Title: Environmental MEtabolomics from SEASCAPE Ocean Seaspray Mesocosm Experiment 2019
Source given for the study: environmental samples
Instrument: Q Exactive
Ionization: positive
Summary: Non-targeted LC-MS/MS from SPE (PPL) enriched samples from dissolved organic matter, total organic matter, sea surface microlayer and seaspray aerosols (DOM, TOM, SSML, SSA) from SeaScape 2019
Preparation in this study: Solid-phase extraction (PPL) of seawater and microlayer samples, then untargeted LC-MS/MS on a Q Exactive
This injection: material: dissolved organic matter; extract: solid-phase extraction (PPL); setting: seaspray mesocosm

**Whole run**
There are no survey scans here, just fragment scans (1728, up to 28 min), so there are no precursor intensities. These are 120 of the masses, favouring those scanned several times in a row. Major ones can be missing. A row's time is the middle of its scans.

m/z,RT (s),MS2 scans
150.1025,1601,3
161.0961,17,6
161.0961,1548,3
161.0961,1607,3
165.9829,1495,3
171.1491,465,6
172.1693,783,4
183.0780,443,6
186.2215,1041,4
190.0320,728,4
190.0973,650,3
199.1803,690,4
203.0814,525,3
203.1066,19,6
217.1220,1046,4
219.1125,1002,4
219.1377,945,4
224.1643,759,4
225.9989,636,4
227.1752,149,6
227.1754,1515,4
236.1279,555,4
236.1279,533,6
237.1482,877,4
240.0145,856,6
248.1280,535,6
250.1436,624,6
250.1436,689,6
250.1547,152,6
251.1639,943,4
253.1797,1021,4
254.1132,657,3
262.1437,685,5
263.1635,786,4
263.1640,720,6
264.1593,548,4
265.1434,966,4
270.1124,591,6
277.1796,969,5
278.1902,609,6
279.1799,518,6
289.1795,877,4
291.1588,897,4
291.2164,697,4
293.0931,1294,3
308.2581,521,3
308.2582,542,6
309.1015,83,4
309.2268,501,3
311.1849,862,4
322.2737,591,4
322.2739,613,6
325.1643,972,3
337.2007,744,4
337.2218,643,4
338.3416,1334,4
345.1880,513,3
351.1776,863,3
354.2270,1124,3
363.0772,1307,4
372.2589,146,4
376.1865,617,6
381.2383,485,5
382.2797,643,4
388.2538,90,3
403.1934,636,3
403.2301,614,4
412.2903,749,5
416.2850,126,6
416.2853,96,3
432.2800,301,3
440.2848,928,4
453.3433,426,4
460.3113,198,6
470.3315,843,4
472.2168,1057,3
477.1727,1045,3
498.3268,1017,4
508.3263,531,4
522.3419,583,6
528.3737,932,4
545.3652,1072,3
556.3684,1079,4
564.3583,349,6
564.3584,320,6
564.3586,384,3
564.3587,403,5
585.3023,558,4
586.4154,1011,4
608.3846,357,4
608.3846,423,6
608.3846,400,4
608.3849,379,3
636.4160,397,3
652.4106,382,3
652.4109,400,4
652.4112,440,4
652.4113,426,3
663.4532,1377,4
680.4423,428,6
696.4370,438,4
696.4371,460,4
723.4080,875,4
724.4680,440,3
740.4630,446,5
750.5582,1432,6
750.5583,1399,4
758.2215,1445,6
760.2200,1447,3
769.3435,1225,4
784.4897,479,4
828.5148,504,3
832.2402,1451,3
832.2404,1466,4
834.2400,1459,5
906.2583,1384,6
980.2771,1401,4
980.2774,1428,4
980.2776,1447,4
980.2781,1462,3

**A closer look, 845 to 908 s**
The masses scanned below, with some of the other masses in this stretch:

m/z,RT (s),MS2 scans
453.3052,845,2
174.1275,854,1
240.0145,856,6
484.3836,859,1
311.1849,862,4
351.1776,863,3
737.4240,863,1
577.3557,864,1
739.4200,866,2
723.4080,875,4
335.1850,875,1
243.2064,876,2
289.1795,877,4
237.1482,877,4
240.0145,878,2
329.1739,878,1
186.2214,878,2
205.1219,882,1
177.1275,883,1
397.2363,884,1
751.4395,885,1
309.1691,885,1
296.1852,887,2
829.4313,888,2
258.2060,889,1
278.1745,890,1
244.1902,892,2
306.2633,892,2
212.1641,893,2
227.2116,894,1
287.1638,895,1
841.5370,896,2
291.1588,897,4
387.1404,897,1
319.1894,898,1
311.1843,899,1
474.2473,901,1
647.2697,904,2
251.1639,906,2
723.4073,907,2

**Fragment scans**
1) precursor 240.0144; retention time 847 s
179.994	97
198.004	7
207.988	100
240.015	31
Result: Likely methyl 2-(1,3-benzothiazol-2-ylsulfanyl)acetate, COC(=O)CSc1nc2ccccc2s1 (C10H9NO2S2, [M+H]+). (p = 0.80).
Possible structures for C10H9NO2S2 [M+H]+ (probability):
methyl 2-(1,3-benzothiazol-2-ylsulfanyl)acetate, COC(=O)CSc1nc2ccccc2s1: 0.80
not listed: 0.20
Assigned peaks:
179.994 = C8H6NS2+ (*CSc1nc2ccccc2s1)
198.004 = C8H8NOS2+ (C2H2O lost)
207.988 = C9H6NOS2+ (CH4O lost)
240.015 = precursor

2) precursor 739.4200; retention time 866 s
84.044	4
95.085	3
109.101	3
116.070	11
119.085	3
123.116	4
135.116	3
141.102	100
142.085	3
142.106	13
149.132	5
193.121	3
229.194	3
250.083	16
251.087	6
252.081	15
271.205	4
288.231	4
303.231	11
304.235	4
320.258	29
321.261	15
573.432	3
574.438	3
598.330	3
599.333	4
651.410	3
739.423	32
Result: Fragments with one fitting formula: 141.102 C7H13N2O+, 116.070 C5H10NO2+.

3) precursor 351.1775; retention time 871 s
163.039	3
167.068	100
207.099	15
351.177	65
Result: Likely formula C17H28O6 ([M+Na]+, ion C17H28NaO6+). (p = 0.96).
Assigned peaks:
167.068 = C7H12NaO3+
207.099 = C10H16NaO3+
351.177 = precursor

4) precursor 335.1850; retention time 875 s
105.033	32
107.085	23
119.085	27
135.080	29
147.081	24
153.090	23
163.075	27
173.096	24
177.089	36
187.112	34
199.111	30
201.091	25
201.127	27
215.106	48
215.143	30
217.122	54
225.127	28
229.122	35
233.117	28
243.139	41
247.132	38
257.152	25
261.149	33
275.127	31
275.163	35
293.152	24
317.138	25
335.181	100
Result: Ion formula C19H27O5+; adduct and structure open. (p = 0.99).
Assigned peaks:
105.033 = C7H5O+
107.085 = C8H11+
119.085 = C9H11+
135.080 = C9H11O+
147.081 = C10H11O+
153.090 = C9H13O2+
163.075 = C10H11O2+
173.096 = C12H13O+
187.112 = C13H15O+
199.111 = C14H15O+
201.091 = C13H13O2+
201.127 = C14H17O+
215.106 = C14H15O2+
215.143 = C15H19O+
217.122 = C14H17O2+
225.127 = C16H17O+
229.122 = C15H17O2+
233.117 = C14H17O3+
243.139 = C16H19O2+ (C3H8O3 lost)
247.132 = C15H19O3+ (C4H8O2 lost)
257.152 = C17H21O2+ (C2H6O3 lost)
261.149 = C16H21O3+ (C3H6O2 lost)
275.127 = C16H19O4+ (C3H8O lost)
275.163 = C17H23O3+ (C2H4O2 lost)

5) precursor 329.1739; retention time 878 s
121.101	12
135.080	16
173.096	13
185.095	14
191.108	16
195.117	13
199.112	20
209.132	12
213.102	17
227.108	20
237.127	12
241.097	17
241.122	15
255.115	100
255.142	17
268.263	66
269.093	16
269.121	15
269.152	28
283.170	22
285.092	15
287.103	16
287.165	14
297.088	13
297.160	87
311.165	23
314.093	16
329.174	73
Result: Tentative composition C20H25O4+.

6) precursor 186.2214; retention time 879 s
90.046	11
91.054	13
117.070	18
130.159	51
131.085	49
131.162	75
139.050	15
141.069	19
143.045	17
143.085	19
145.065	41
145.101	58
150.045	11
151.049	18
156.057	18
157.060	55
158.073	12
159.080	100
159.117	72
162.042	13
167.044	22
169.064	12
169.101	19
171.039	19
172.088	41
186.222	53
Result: Tentative composition C12H28N+. The call may need more than this one scan. Some main peaks are unassigned, so the spectrum may be mixed.

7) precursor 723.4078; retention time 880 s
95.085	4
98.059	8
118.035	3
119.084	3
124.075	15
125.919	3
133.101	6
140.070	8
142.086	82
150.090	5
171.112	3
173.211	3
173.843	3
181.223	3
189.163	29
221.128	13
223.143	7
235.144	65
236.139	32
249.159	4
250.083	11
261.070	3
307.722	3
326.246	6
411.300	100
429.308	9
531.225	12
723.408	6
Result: Fragments with one fitting formula: 142.086 C7H12NO2+, 133.101 C10H13+, 124.075 C7H10NO+.

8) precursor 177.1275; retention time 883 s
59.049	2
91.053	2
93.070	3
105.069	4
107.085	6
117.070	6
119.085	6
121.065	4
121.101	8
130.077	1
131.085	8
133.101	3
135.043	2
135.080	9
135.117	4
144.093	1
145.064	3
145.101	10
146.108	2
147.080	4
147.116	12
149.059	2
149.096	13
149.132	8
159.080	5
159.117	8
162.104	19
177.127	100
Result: Ion formula C12H17O+; adduct and structure open. (p = 1.00).
Assigned peaks:
59.049 = C3H7O+
91.053 = C7H7+ (C5H10O lost)
93.070 = C7H9+ (C5H8O lost)
105.069 = C8H9+ (C4H8O lost)
107.085 = C8H11+ (C4H6O lost)
117.070 = C9H9+ (C3H8O lost)
119.085 = C9H11+ (C3H6O lost)
121.065 = C8H9O+ (C4H8 lost)
121.101 = C9H13+ (C3H4O lost)
131.085 = C10H11+ (C2H6O lost)
133.101 = C10H13+ (C2H4O lost)
135.080 = C9H11O+ (C3H6 lost)
135.117 = C10H15+ (C2H2O lost)
145.101 = C11H13+ (CH4O lost)
147.080 = C10H11O+ (C2H6 lost)
147.116 = C11H15+ (CH2O lost)
149.096 = C10H13O+ (C2H4 lost)
149.132 = C11H17+ (CO lost)
159.117 = C12H15+ (H2O lost)
162.104 = C11H14O+•
177.127 = precursor

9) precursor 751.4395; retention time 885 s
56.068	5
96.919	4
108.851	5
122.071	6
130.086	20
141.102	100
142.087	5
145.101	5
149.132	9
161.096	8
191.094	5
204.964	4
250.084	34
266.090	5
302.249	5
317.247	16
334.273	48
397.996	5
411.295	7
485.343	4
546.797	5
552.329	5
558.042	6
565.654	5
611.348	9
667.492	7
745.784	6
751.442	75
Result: Fragments with one fitting formula: 149.132 C11H17+, 141.102 C7H13N2O+, 130.086 C6H12NO2+, 122.071 C6H8N3+.

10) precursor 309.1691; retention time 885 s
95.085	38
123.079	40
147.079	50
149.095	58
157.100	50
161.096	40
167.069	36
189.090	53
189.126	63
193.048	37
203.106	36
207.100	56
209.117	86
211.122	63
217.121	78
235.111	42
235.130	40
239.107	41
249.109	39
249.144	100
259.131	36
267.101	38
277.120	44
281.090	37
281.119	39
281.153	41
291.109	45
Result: Tentative composition C17H25O5+.

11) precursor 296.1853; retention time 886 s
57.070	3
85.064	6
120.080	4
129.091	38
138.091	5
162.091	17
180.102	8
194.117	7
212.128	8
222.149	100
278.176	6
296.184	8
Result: Likely formula C16H25NO4 ([M+H]+, ion C16H26NO4+). (p = 0.96).
Assigned peaks:
85.064 = C5H9O+
120.080 = C8H10N+
129.091 = C7H13O2+
138.091 = C8H12NO+
162.091 = C10H12NO+
180.102 = C10H14NO2+
194.117 = C11H16NO2+
212.128 = C11H18NO3+ (C5H8O lost)
222.149 = C13H20NO2+ (C3H6O2 lost)
296.184 = precursor

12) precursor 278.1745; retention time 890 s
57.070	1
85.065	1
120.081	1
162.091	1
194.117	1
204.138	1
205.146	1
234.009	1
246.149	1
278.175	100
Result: Appears at about the same time as scan 11, and the two masses fit one molecule, C16H25NO4, as [M+H]+ there and [M+H-H2O]+ here. The ion is then C16H24NO3+.
Assigned peaks:
57.070 = C4H9+
85.065 = C5H9O+
120.081 = C8H10N+
162.091 = C10H12NO+
194.117 = C11H16NO2+ (C5H8O lost)
204.138 = C13H18NO+ (C3H6O2 lost)
205.146 = C13H19NO+•
278.175 = precursor

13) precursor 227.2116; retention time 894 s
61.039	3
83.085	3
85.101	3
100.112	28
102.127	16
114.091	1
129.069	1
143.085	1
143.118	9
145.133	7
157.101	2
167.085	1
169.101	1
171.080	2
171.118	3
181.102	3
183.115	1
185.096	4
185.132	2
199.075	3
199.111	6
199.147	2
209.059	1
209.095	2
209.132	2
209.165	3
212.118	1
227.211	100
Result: Likely formula C13H26N2O ([M+H]+, ion C13H27N2O+). (p = 0.97).
Possible structures for C13H26N2O [M+H]+ (probability):
1-cyclohexyl-3-(3-methylpentan-2-yl)urea, CCC(C)C(C)NC(=O)NC1CCCCC1: 0.09
1-cyclohexyl-3-(3,3-dimethylbutan-2-yl)urea, CC(NC(=O)NC1CCCCC1)C(C)(C)C: 0.06
not listed: 0.85
Assigned peaks:
83.085 = C6H11+
85.101 = C6H13+
100.112 = C6H14N+
102.127 = C6H16N+
143.118 = C7H15N2O+ (C6H12 lost)
145.133 = C7H17N2O+ (C6H10 lost)
227.211 = precursor

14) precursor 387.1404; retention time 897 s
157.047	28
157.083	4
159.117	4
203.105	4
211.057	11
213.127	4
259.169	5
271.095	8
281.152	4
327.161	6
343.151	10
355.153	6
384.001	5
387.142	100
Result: Precursor loses CO2 to 343.151. Fragments with one fitting formula: 159.117 C12H15+. Tentative formulas, best first: C19H24NaO7+, score 0.08.

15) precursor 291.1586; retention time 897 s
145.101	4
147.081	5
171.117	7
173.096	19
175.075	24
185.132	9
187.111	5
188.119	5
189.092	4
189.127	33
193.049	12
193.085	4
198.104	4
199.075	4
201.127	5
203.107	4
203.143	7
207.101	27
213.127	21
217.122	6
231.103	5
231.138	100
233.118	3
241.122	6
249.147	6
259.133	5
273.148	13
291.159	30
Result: Ion formula C17H23O4+; adduct and structure open. (p = 0.99).
Assigned peaks:
145.101 = C11H13+
147.081 = C10H11O+
171.117 = C13H15+
173.096 = C12H13O+
175.075 = C11H11O2+
185.132 = C14H17+
187.111 = C13H15O+
189.127 = C13H17O+
193.049 = C10H9O4+ (C7H14 lost)
201.127 = C14H17O+ (C3H6O3 lost)
203.107 = C13H15O2+ (C4H8O2 lost)
203.143 = C14H19O+ (C3H4O3 lost)
207.101 = C12H15O3+ (C5H8O lost)
213.127 = C15H17O+ (C2H6O3 lost)
217.122 = C14H17O2+ (C3H6O2 lost)
231.138 = C15H19O2+ (C2H4O2 lost)
241.122 = C16H17O2+
249.147 = C15H21O3+ (C2H2O lost)
259.133 = C16H19O3+ (CH4O lost)
273.148 = C17H21O3+ (H2O lost)
291.159 = precursor

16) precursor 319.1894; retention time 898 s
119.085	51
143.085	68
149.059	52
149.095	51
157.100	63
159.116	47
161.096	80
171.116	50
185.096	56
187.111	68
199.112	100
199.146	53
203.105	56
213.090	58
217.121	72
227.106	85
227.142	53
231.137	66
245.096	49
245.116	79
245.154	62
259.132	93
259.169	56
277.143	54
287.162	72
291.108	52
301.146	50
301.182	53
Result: Tentative composition C19H27O4+. (p = 0.66).
Assigned peaks:
119.085 = C9H11+
143.085 = C11H11+
149.059 = C9H9O2+
149.095 = C10H13O+
157.100 = C12H13+
159.116 = C12H15+
161.096 = C11H13O+
171.116 = C13H15+
185.096 = C13H13O+
187.111 = C13H15O+
199.112 = C14H15O+
203.105 = C13H15O2+
217.121 = C14H17O2+
227.142 = C16H19O+ (C3H8O3 lost)
231.137 = C15H19O2+ (C4H8O2 lost)
245.116 = C15H17O3+ (C4H10O lost)
245.154 = C16H21O2+ (C3H6O2 lost)
259.132 = C16H19O3+ (C3H8O lost)
259.169 = C17H23O2+ (C2H4O2 lost)
277.143 = C16H21O4+ (C3H6 lost)

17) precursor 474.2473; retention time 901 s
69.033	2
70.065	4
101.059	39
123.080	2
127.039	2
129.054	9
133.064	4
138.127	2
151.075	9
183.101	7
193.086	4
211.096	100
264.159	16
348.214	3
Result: Fragments with one fitting formula: 151.075 C9H11O2+, 129.054 C6H9O3+, 101.059 C5H9O2+. Tentative formulas, best first: C26H36NO7+, score 0.31.

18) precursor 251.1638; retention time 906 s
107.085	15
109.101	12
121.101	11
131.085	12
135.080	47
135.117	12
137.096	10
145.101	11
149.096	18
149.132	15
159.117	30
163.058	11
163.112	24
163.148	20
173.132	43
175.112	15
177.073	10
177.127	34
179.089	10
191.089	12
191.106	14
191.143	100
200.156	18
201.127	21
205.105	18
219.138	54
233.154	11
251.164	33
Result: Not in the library, but it fragments like Methyl jasmonate (CCC=CCC1C(=O)CCC1CC(=O)OC) offset by +26.0157 = +C2H2. (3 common, 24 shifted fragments) So [M+H]+ of C15H22O3. The link is tentative.
Assigned peaks:
107.085 = C8H11+
109.101 = C8H13+
121.101 = C9H13+
131.085 = C10H11+
135.080 = C9H11O+
135.117 = C10H15+
137.096 = C9H13O+
145.101 = C11H13+
149.096 = C10H13O+
149.132 = C11H17+
159.117 = C12H15+ (C3H8O3 lost)
173.132 = C13H17+ (C2H6O3 lost)
175.112 = C12H15O+ (C3H8O2 lost)
177.127 = C12H17O+ (C3H6O2 lost)
191.106 = C12H15O2+ (C3H8O lost)
191.143 = C13H19O+ (C2H4O2 lost)
201.127 = C14H17O+
219.138 = C14H19O2+ (CH4O lost)
233.154 = C15H21O2+ (H2O lost)
251.164 = precursor

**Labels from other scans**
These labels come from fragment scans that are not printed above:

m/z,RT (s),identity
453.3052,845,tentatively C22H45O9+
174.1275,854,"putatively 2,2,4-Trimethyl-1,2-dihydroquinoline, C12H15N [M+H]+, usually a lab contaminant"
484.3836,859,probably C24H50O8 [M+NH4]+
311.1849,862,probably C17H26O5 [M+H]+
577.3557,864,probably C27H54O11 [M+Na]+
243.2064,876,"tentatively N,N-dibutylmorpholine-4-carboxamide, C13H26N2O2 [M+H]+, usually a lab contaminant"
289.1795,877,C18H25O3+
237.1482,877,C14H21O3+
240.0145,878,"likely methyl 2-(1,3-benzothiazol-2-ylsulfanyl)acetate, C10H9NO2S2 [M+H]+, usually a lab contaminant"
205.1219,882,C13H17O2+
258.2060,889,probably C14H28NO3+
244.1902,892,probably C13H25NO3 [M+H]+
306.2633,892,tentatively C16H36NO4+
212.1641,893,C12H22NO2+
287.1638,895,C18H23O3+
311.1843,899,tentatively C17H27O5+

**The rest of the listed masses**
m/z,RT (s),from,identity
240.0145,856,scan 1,"likely methyl 2-(1,3-benzothiazol-2-ylsulfanyl)acetate, C10H9NO2S2 [M+H]+, usually a lab contaminant"
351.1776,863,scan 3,probably C17H28O6 [M+Na]+
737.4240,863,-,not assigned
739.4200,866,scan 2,not assigned
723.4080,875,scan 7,not assigned
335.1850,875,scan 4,C19H27O5+
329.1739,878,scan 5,tentatively C20H25O4+
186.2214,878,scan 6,tentatively C12H28N+ (the spectrum may be mixed)
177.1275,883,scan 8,C12H17O+
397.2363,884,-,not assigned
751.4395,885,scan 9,not assigned
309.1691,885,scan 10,tentatively C17H25O5+
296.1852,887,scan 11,probably C16H25NO4 [M+H]+
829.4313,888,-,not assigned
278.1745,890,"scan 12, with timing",probably [M+H-H2O]+ of the molecule that gives 296.1852 (C16H25NO4)
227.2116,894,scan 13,probably C13H26N2O [M+H]+
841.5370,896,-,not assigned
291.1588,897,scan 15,C17H23O4+
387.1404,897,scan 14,not assigned
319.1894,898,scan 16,tentatively C19H27O4+
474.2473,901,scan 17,not assigned
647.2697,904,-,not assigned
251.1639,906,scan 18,probably C15H22O3 [M+H]+
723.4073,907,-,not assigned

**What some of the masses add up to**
- At 887 s, 2 masses probably come from one molecule, C16H25NO4: 296.1852 [M+H]+ and 278.1745 [M+H-H2O]+.